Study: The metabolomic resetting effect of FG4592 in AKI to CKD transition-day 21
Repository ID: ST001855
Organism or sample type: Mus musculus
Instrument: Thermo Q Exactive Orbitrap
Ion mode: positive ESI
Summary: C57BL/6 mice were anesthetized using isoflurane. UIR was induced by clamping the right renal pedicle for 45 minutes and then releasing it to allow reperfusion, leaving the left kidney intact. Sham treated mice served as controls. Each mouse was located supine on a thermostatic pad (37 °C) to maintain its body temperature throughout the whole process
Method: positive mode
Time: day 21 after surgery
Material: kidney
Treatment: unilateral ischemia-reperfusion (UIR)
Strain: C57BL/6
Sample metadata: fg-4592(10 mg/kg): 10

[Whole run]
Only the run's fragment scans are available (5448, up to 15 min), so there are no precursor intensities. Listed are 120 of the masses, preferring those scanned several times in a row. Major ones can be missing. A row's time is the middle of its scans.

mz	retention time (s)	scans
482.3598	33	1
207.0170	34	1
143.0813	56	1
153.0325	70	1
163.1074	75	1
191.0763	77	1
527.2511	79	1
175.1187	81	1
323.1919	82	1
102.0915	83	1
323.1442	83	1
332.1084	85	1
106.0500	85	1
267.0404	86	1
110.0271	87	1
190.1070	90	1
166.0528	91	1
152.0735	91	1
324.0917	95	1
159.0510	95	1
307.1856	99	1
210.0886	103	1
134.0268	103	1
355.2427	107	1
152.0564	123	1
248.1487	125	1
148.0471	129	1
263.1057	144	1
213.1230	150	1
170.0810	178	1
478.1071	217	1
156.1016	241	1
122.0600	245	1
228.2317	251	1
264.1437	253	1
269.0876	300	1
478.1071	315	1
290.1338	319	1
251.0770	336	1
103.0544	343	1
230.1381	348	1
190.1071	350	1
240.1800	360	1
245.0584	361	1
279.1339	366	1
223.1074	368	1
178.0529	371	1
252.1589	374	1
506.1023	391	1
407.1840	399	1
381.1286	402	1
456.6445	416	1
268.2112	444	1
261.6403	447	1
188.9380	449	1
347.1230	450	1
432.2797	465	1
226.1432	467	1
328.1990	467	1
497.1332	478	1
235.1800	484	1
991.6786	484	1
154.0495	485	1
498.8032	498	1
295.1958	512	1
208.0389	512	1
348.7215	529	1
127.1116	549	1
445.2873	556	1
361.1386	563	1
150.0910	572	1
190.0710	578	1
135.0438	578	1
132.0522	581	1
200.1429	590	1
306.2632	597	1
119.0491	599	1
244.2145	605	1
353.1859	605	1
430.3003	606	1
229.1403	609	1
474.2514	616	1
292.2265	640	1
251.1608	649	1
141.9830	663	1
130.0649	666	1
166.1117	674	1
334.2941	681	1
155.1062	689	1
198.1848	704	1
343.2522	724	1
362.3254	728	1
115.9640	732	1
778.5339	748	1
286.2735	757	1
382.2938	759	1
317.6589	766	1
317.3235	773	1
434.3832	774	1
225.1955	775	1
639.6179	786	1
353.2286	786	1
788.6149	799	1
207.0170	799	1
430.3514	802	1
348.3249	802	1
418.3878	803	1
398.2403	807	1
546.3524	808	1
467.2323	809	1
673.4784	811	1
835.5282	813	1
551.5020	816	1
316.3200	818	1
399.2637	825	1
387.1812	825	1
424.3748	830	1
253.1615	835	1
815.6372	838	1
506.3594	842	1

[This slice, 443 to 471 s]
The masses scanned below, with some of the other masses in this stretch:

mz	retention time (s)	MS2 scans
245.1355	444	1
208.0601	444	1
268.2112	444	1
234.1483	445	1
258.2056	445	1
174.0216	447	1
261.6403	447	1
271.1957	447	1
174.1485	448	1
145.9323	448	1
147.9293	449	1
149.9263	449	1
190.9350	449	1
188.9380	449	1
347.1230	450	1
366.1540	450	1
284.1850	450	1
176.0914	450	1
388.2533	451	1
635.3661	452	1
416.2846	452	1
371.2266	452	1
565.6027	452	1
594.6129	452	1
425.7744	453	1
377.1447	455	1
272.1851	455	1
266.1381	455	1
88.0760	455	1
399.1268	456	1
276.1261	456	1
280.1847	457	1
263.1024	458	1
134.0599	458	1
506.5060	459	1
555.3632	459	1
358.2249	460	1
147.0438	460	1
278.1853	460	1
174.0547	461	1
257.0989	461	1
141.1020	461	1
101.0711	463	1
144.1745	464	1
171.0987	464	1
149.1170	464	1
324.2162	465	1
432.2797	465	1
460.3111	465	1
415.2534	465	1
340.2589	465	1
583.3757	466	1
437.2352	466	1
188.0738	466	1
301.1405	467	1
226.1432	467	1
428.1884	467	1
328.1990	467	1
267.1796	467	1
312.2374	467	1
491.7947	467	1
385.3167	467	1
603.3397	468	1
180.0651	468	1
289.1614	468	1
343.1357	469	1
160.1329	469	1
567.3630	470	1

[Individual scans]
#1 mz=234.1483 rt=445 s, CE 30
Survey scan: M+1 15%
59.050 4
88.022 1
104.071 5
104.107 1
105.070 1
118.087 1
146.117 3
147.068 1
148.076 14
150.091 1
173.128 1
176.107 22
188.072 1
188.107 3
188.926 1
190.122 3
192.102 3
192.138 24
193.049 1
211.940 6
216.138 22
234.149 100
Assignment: Ion formula C14H20NO2+; adduct and structure open.
Annotated peaks: 234.149: C14H20NO2+ precursor; 216.138: C14H18NO+ (H2O lost); 192.138: C12H18NO+ (C2H2O lost); 192.102: C11H14NO2+ (C3H6 lost); 190.122: C12H16NO+ (C2H4O lost); 188.107: C12H14NO+ (C2H6O lost); 176.107: C11H14NO+ (C3H6O lost); 150.091: C9H12NO+ (C5H8O lost); 148.076: C9H10NO+ (C5H10O lost); 146.117: C7H16NO2+ (C7H4 lost); 118.087: C5H12NO2+; 105.070: C8H9+; 104.107: C5H14NO+; 104.071: C4H10NO2+; 59.050: C3H7O+

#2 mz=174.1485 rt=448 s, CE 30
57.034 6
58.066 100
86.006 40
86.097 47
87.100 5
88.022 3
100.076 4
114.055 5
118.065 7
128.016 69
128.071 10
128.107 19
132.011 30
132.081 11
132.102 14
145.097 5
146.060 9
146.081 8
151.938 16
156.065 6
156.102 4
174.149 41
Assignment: Likely formula C9H19NO2 ([M+H]+, ion C9H20NO2+). The spectrum may be mixed.
Annotated peaks: 174.149: C9H20NO2+ precursor; 132.102: C6H14NO2+ (C3H6 lost); 128.107: C7H14NO+ (C2H6O lost); 100.076: C5H10NO+ (C4H10O lost); 86.097: C5H12N+ (C4H8O2 lost); 58.066: C3H8N+; 57.034: C3H5O+

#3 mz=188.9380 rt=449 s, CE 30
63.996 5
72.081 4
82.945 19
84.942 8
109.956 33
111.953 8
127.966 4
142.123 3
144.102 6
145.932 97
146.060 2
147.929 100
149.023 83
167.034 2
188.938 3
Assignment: Likely inorganic or metal-containing ion.

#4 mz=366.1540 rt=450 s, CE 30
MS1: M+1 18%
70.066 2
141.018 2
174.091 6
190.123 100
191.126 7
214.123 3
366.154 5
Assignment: Likely formula C18H23NO7 ([M+H]+, ion C18H24NO7+).
Annotated peaks: 366.154: C18H24NO7+ precursor; 190.123: C12H16NO+; 174.091: C11H12NO+

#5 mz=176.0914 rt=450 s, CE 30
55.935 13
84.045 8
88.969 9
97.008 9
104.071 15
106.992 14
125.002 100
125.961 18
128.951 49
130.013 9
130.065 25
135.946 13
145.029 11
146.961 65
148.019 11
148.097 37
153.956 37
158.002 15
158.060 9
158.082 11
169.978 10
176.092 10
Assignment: Likely formula C7H13NO4 ([M+H]+, ion C7H14NO4+). Some main peaks are unassigned, so the spectrum may be mixed. The spectrum may be mixed.

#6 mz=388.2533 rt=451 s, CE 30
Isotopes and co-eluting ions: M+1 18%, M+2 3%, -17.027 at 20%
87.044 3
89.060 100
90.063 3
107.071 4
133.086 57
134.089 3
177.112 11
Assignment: Best structure, with high confidence: Octaethylene glycol, OCCOCCOCCOCCOCCOCCOCCOCCO (C16H34O9, [M+NH4]+).
Annotated peaks: 177.112: C8H17O4+; 133.086: C6H13O3+; 89.060: C4H9O2+
Possible structures for C16H34O9 [M+NH4]+ (probability): Octaethylene glycol, OCCOCCOCCOCCOCCOCCOCCOCCO: 91%; none of these: 9%

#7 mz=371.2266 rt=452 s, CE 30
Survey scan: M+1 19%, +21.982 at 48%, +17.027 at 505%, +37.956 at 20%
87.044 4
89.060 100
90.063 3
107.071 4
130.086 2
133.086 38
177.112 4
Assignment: Comes out with scan 6, and together they fit one molecule, C16H34O9, as [M+NH4]+ there and [M+H]+ here. Best structure, with high confidence: Octaethylene glycol, OCCOCCOCCOCCOCCOCCOCCOCCO (C16H34O9, [M+H]+).
Annotated peaks: 177.112: C8H17O4+; 133.086: C6H13O3+; 89.060: C4H9O2+; 87.044: C4H7O2+
Possible structures for C16H34O9 [M+H]+ (probability): Octaethylene glycol, OCCOCCOCCOCCOCCOCCOCCOCCO: 92%; none of these: 8%

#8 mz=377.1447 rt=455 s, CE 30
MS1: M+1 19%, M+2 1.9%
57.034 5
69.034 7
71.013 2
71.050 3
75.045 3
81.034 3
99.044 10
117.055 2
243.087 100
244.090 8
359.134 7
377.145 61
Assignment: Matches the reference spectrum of Riboflavin. Formula C17H20N4O6, ion [M+H]+, structure Cc1cc2nc3c(=O)[nH]c(=O)nc-3n(CC(O)C(O)C(O)CO)c2cc1C.
Annotated peaks: 377.145: C17H21N4O6+ precursor; 359.134: C17H19N4O5+ (H2O lost); 117.055: C5H9O3+; 99.044: C5H7O2+; 81.034: C5H5O+; 75.045: C3H7O2+; 71.050: C4H7O+; 71.013: C3H3O2+; 69.034: C4H5O+; 57.034: C3H5O+

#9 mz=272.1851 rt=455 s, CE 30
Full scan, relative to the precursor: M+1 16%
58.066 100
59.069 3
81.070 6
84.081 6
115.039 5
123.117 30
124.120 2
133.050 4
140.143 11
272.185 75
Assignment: Likely formula C14H25NO4 ([M+H]+, ion C14H26NO4+). Likely class: Fatty Acyls.
Annotated peaks: 272.185: C14H26NO4+ precursor; 140.143: C9H18N+; 123.117: C9H15+; 115.039: C5H7O3+; 84.081: C5H10N+; 81.070: C6H9+; 58.066: C3H8N+
Possible structures for C14H25NO4 [M+H]+ (probability): COC(=O)CCC(=O)OC1CC(C)(C)NC(C)(C)C1: 25%; CC1(C)CC(OC(=O)CCCC(=O)O)CC(C)(C)N1: 23%; CC(CC(=O)OC1CC(C)(C)NC(C)(C)C1)C(=O)O: 4%; none of these: 48%

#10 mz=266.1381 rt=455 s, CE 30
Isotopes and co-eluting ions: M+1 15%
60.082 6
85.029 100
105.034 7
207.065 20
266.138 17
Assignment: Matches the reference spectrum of Benzoyl-carnitine. Formula C14H20NO4, ion [M]+, structure C[N+](C)(C)CC(CC(=O)O)OC(=O)c1ccccc1.
Annotated peaks: 266.138: C14H20NO4+ precursor; 207.065: C11H11O4+ (C3H9N lost); 105.034: C7H5O+ benzoyl; 85.029: C4H5O2+ acylcarnitine marker; 60.082: C3H10N+ protonated trimethylamine

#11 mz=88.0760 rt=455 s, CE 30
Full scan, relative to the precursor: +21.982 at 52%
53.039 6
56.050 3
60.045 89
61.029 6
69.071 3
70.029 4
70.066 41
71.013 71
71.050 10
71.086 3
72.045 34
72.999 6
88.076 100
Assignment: Neutral losses: NH3 to 71.050, H2O to 70.066, C2H4 to 60.045. By mass alone: 72.045 C3H6NO+, 71.050 C4H7O+, 70.066 C4H8N+. Commonly read as 70.066 (proline immonium), though other structures fit. No confident formula. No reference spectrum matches.

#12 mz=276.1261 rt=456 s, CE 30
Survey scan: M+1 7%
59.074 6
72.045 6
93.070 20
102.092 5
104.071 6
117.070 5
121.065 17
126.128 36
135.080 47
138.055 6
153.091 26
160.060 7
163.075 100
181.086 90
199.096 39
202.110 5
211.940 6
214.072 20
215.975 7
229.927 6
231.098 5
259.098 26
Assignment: Ion formula C12H22NO4S+; adduct and structure open.
Annotated peaks: 199.096: C10H15O4+ (C2H7NS lost); 181.086: C10H13O3+; 163.075: C10H11O2+; 160.060: C6H10NO4+; 153.091: C9H13O2+; 135.080: C9H11O+; 121.065: C8H9O+; 117.070: C9H9+; 93.070: C7H9+

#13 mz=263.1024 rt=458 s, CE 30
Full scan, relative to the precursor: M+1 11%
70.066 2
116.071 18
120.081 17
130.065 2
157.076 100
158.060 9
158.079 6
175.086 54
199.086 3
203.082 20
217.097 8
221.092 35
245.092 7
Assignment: Likely formula C13H14N2O4 ([M+H]+, ion C13H15N2O4+).
Annotated peaks: 245.092: C13H13N2O3+ (H2O lost); 221.092: C11H13N2O3+ (C2H2O lost); 217.097: C12H13N2O2+ (CH2O2 lost); 203.082: C11H11N2O2+ (C2H4O2 lost); 175.086: C10H11N2O+ (C3H4O3 lost); 158.060: C10H8NO+; 157.076: C10H9N2+; 120.081: C8H10N+; 116.071: C5H10NO2+
Possible structures for C13H14N2O4 [M+H]+ (probability): CC(=O)N1C(C(=O)O)CC2(O)c3ccccc3NC12: 40%; 2-acetamido-3-(2-oxo-1,3-dihydroindol-3-yl)propanoic acid, CC(=O)NC(CC1C(=O)Nc2ccccc21)C(=O)O: 16%; none of these: 44%

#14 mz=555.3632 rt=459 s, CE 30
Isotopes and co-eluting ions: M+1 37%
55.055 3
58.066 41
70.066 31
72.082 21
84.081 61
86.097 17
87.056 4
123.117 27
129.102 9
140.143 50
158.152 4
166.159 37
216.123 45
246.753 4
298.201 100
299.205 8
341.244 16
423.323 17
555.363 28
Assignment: Likely formula C29H50N2O8 ([M+H]+, ion C29H51N2O8+).
Annotated peaks: 555.363: C29H51N2O8+ precursor; 423.323: C24H43N2O4+; 341.244: C18H33N2O4+; 298.201: C16H28NO4+; 216.123: C10H18NO4+; 166.159: C11H20N+; 140.143: C9H18N+; 129.102: C6H13N2O+; 123.117: C9H15+; 86.097: C5H12N+; 84.081: C5H10N+; 72.082: C4H10N+; 70.066: C4H8N+; 58.066: C3H8N+

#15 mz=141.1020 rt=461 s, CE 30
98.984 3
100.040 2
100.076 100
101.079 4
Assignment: Ion formula C7H13N2O+; adduct and structure open.
Annotated peaks: 100.076: C5H10NO+ (C2H3N lost)

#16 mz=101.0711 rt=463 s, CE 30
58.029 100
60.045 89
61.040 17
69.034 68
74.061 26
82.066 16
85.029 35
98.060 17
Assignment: Ion formula C4H9N2O+; adduct and structure open.
Annotated peaks: 74.061: C3H8NO+ (HCN lost); 60.045: C2H6NO+ (C2H3N lost); 58.029: C2H4NO+ (C2H5N lost)

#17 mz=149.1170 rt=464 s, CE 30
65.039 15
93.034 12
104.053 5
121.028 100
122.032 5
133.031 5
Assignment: Tentative composition C7H17O3+. The spectrum may be mixed.

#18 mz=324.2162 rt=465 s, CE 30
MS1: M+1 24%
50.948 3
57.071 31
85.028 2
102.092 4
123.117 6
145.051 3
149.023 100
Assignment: Likely formula C18H26O4 ([M+NH4]+, ion C18H30NO4+).
Annotated peaks: 149.023: C8H5O3+; 123.117: C9H15+; 57.071: C4H9+
Possible structures for C18H26O4 [M+NH4]+ (probability): Dipentyl phthalate, CCCCCOC(=O)c1ccccc1C(=O)OCCCCC: 17%; CC(C)CCCOC(=O)c1ccccc1C(=O)OCC(C)C: 10%; Monoisodecyl phthalate, CC(C)CCCCCCCOC(=O)c1ccccc1C(=O)O: 7%; 1-O-hexyl 2-O-(2-methylpropyl) benzene-1,2-dicarboxylate, CCCCCCOC(=O)c1ccccc1C(=O)OCC(C)C: 5%; Diisopentyl phthalate, CC(C)CCOC(=O)c1ccccc1C(=O)OCCC(C)C: 5%; none of these: 56%

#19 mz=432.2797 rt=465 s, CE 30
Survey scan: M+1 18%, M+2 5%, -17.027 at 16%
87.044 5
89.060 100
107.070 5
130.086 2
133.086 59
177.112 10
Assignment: Likely Nonaethylene glycol, OCCOCCOCCOCCOCCOCCOCCOCCOCCO (C18H38O10, [M+NH4]+).
Annotated peaks: 177.112: C8H17O4+; 133.086: C6H13O3+; 107.070: C4H11O3+; 89.060: C4H9O2+; 87.044: C4H7O2+
Possible structures for C18H38O10 [M+NH4]+ (probability): Nonaethylene glycol, OCCOCCOCCOCCOCCOCCOCCOCCOCCO: 87%; none of these: 13%

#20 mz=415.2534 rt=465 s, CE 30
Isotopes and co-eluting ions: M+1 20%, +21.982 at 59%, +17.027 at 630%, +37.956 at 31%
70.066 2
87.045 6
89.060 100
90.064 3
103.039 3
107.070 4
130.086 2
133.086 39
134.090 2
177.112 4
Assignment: Comes out with scan 19, and the two masses fit one molecule, C18H38O10, as [M+NH4]+ there and [M+H]+ here. C18H38O10, [M+H]+: Nonaethylene glycol or an isomer (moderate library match). OCCOCCOCCOCCOCCOCCOCCOCCOCCO.
Annotated peaks: 177.112: C8H17O4+; 133.086: C6H13O3+; 107.070: C4H11O3+; 89.060: C4H9O2+; 87.045: C4H7O2+

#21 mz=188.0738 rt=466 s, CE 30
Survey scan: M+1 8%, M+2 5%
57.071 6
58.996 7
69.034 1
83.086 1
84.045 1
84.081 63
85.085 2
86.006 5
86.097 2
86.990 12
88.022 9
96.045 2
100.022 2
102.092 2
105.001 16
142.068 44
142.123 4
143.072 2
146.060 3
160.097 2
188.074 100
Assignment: Ion formula C8H14NO2S+; adduct and structure open.
Annotated peaks: 188.074: C8H14NO2S+ precursor; 142.068: C7H12NS+ (CH2O2 lost); 105.001: C3H5O2S+ (C5H9N lost); 88.022: C3H6NS+; 86.990: C3H3OS+; 86.006: C3H4NS+; 84.081: C5H10N+; 58.996: C2H3S+; 57.071: C4H9+

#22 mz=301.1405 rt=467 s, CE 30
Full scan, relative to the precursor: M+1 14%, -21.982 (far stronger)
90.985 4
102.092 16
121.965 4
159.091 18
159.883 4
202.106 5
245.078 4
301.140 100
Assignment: Tentative composition C16H22NaO4+. This scan alone may not settle the call.

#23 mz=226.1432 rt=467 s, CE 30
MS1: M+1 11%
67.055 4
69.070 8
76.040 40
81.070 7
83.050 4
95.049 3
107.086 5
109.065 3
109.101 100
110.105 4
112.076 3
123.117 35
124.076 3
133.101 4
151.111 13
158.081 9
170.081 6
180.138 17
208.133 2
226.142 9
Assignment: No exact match. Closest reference: *N=CC(=O)O with * = one 8:1 acyl chain ([M+H]+ 198.1125), shifted by +28.0313 (+C2H4). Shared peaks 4, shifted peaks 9. Ion C12H20NO3+, neutral C12H19NO3. The scaffold is a hypothesis.
Annotated peaks: 226.142: C12H20NO3+ precursor; 180.138: C11H18NO+ (CH2O2 lost); 151.111: C10H15O+ (C2H5NO2 lost); 133.101: C10H13+ (C2H7NO3 lost); 123.117: C9H15+; 109.101: C8H13+; 109.065: C7H9O+; 107.086: C8H11+; 95.049: C6H7O+; 83.050: C5H7O+; 81.070: C6H9+; 76.040: C2H6NO2+; 67.055: C5H7+

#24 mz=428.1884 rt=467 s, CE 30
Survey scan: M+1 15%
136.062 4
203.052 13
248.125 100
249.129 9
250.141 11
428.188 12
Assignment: Likely formula C18H31NO9 ([M+Na]+, ion C18H31NNaO9+).
Annotated peaks: 428.188: C18H31NNaO9+ precursor; 250.141: C12H21NNaO3+; 248.125: C12H19NNaO3+; 203.052: C6H12NaO6+

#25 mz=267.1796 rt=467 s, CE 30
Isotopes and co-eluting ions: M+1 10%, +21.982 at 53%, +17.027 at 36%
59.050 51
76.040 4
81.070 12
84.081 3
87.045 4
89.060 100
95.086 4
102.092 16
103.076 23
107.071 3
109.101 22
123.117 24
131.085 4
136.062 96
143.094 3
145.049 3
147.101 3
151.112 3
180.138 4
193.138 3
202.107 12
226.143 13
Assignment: Likely formula C12H26O6 ([M+H]+, ion C12H27O6+).
Annotated peaks: 131.085: C10H11+; 123.117: C9H15+; 109.101: C8H13+; 103.076: C5H11O2+; 95.086: C7H11+; 89.060: C4H9O2+; 81.070: C6H9+; 59.050: C3H7O+

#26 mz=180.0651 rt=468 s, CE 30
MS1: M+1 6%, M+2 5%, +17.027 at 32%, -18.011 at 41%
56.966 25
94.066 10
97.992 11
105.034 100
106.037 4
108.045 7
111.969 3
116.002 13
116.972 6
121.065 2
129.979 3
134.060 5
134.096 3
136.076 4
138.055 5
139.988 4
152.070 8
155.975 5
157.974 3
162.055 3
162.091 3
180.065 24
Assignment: Ion formula C9H10NO3+; adduct and structure open.
Annotated peaks: 180.065: C9H10NO3+ precursor; 152.070: C8H10NO2+ (CO lost); 138.055: C7H8NO2+ (C2H2O lost); 136.076: C8H10NO+ (CO2 lost); 134.060: C8H8NO+ (CH2O2 lost); 108.045: C6H6NO+ (C3H4O2 lost); 105.034: C7H5O+ (C2H5NO2 lost); 94.066: C6H8N+ (C3H2O3 lost)

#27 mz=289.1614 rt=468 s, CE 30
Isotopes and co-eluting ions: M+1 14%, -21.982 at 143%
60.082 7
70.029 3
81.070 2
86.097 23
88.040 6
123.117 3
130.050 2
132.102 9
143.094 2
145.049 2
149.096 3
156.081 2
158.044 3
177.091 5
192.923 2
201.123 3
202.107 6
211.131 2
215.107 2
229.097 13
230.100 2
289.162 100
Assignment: Elutes with scan 25, and together they fit one molecule, C12H26O6, as [M+H]+ there and [M+Na]+ here. Without that clue: By mass alone: 149.096 C10H13O+, 123.117 C9H15+, 88.040 C3H6NO2+, 86.097 C5H12N+, 81.070 C6H9+, 70.029 C3H4NO+. Commonly read as 86.097 (leucine or isoleucine immonium), though other structures fit. No confident formula. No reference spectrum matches.

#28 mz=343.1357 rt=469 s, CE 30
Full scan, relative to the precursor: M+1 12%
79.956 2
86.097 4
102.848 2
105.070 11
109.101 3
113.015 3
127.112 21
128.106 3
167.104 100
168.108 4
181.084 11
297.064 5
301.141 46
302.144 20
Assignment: Neutral losses: C6H10O5 to 181.084, C6H8O6 to 167.104. By mass alone: 127.112 C8H15O+, 105.070 C8H9+. No confident formula. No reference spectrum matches.

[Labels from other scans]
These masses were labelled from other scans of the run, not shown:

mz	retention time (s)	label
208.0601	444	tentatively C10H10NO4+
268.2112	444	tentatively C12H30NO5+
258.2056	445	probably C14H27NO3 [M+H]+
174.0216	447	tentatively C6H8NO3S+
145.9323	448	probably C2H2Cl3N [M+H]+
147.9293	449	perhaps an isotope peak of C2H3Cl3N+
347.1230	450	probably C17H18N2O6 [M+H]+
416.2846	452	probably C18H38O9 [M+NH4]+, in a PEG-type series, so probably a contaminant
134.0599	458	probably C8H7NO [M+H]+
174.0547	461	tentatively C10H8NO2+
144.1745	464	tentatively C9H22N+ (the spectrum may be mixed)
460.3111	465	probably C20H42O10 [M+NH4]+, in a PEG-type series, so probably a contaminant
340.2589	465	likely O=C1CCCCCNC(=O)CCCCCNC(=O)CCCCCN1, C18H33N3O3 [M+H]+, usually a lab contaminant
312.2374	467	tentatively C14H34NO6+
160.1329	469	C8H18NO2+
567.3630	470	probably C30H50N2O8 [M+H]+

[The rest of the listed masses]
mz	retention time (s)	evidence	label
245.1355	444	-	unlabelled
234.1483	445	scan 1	C14H20NO2+
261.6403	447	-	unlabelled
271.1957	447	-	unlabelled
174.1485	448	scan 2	probably C9H19NO2 [M+H]+ (the spectrum may be mixed)
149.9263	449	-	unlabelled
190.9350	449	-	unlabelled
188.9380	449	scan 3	probably an inorganic or metal-containing ion
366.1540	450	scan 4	probably C18H23NO7 [M+H]+
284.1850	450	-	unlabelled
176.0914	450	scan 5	probably C7H13NO4 [M+H]+ (the spectrum may be mixed)
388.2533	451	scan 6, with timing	probably [M+NH4]+ of the molecule that gives 371.2266 (Octaethylene glycol), usually a lab contaminant
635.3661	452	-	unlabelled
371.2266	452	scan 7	Octaethylene glycol, C16H34O9 [M+H]+, usually a lab contaminant
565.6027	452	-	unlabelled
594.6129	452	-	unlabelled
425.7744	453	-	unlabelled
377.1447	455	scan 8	putatively Riboflavin, C17H20N4O6 [M+H]+
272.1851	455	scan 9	probably C14H25NO4 [M+H]+
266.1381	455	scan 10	putatively Benzoyl-carnitine, C14H20NO4 [M]+
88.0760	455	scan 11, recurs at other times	unlabelled (perhaps background, or a peak's tail)
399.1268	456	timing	probably [M+Na]+ of the molecule that gives 377.1447 (putatively Riboflavin)
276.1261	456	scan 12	C12H22NO4S+
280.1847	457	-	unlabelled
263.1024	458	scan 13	probably C13H14N2O4 [M+H]+
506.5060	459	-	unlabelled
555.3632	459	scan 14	probably C29H50N2O8 [M+H]+
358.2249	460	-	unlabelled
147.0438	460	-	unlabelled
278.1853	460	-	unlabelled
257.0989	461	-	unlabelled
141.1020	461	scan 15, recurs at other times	C7H13N2O+ (perhaps background, or a peak's tail)
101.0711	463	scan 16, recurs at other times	C4H9N2O+ (perhaps background, or a peak's tail)
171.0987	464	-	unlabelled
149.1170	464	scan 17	tentatively C7H17O3+ (the spectrum may be mixed)
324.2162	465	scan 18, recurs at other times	probably C18H26O4 [M+NH4]+ (perhaps background, or a peak's tail)
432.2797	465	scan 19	likely Nonaethylene glycol, C18H38O10 [M+NH4]+, usually a lab contaminant
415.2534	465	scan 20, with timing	probably [M+H]+ of the molecule that gives 432.2797 (likely Nonaethylene glycol), usually a lab contaminant
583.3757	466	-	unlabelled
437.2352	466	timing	probably [M+Na]+ of the molecule that gives 432.2797 (likely Nonaethylene glycol), usually a lab contaminant
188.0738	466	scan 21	C8H14NO2S+
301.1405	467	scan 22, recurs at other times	tentatively C16H22NaO4+ (perhaps background, or a peak's tail)
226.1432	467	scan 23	probably C12H19NO3 [M+H]+
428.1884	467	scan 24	probably C18H31NO9 [M+Na]+
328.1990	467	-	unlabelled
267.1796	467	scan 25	probably C12H26O6 [M+H]+
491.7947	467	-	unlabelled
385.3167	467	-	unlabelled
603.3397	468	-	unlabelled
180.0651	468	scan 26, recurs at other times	C9H10NO3+ (perhaps background, or a peak's tail)
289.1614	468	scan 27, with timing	probably [M+Na]+ of the molecule that gives 267.1796 (C12H26O6)
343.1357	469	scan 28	unlabelled

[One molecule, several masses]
- At 452 s, 2 masses probably come from one molecule, Octaethylene glycol (C16H34O9), usually a lab contaminant: 371.2266 [M+H]+ and 388.2533 [M+NH4]+.
- At 455 s, 2 masses probably come from one molecule, putatively Riboflavin (C17H20N4O6): 377.1447 [M+H]+ and 399.1268 [M+Na]+.
- At 465 s, 3 masses probably come from one molecule, likely Nonaethylene glycol (C18H38O10), usually a lab contaminant: 432.2797 [M+NH4]+, 415.2534 [M+H]+ and 437.2352 [M+Na]+.
- At 467 s, 2 masses probably come from one molecule, C12H26O6: 267.1796 [M+H]+ and 289.1614 [M+Na]+.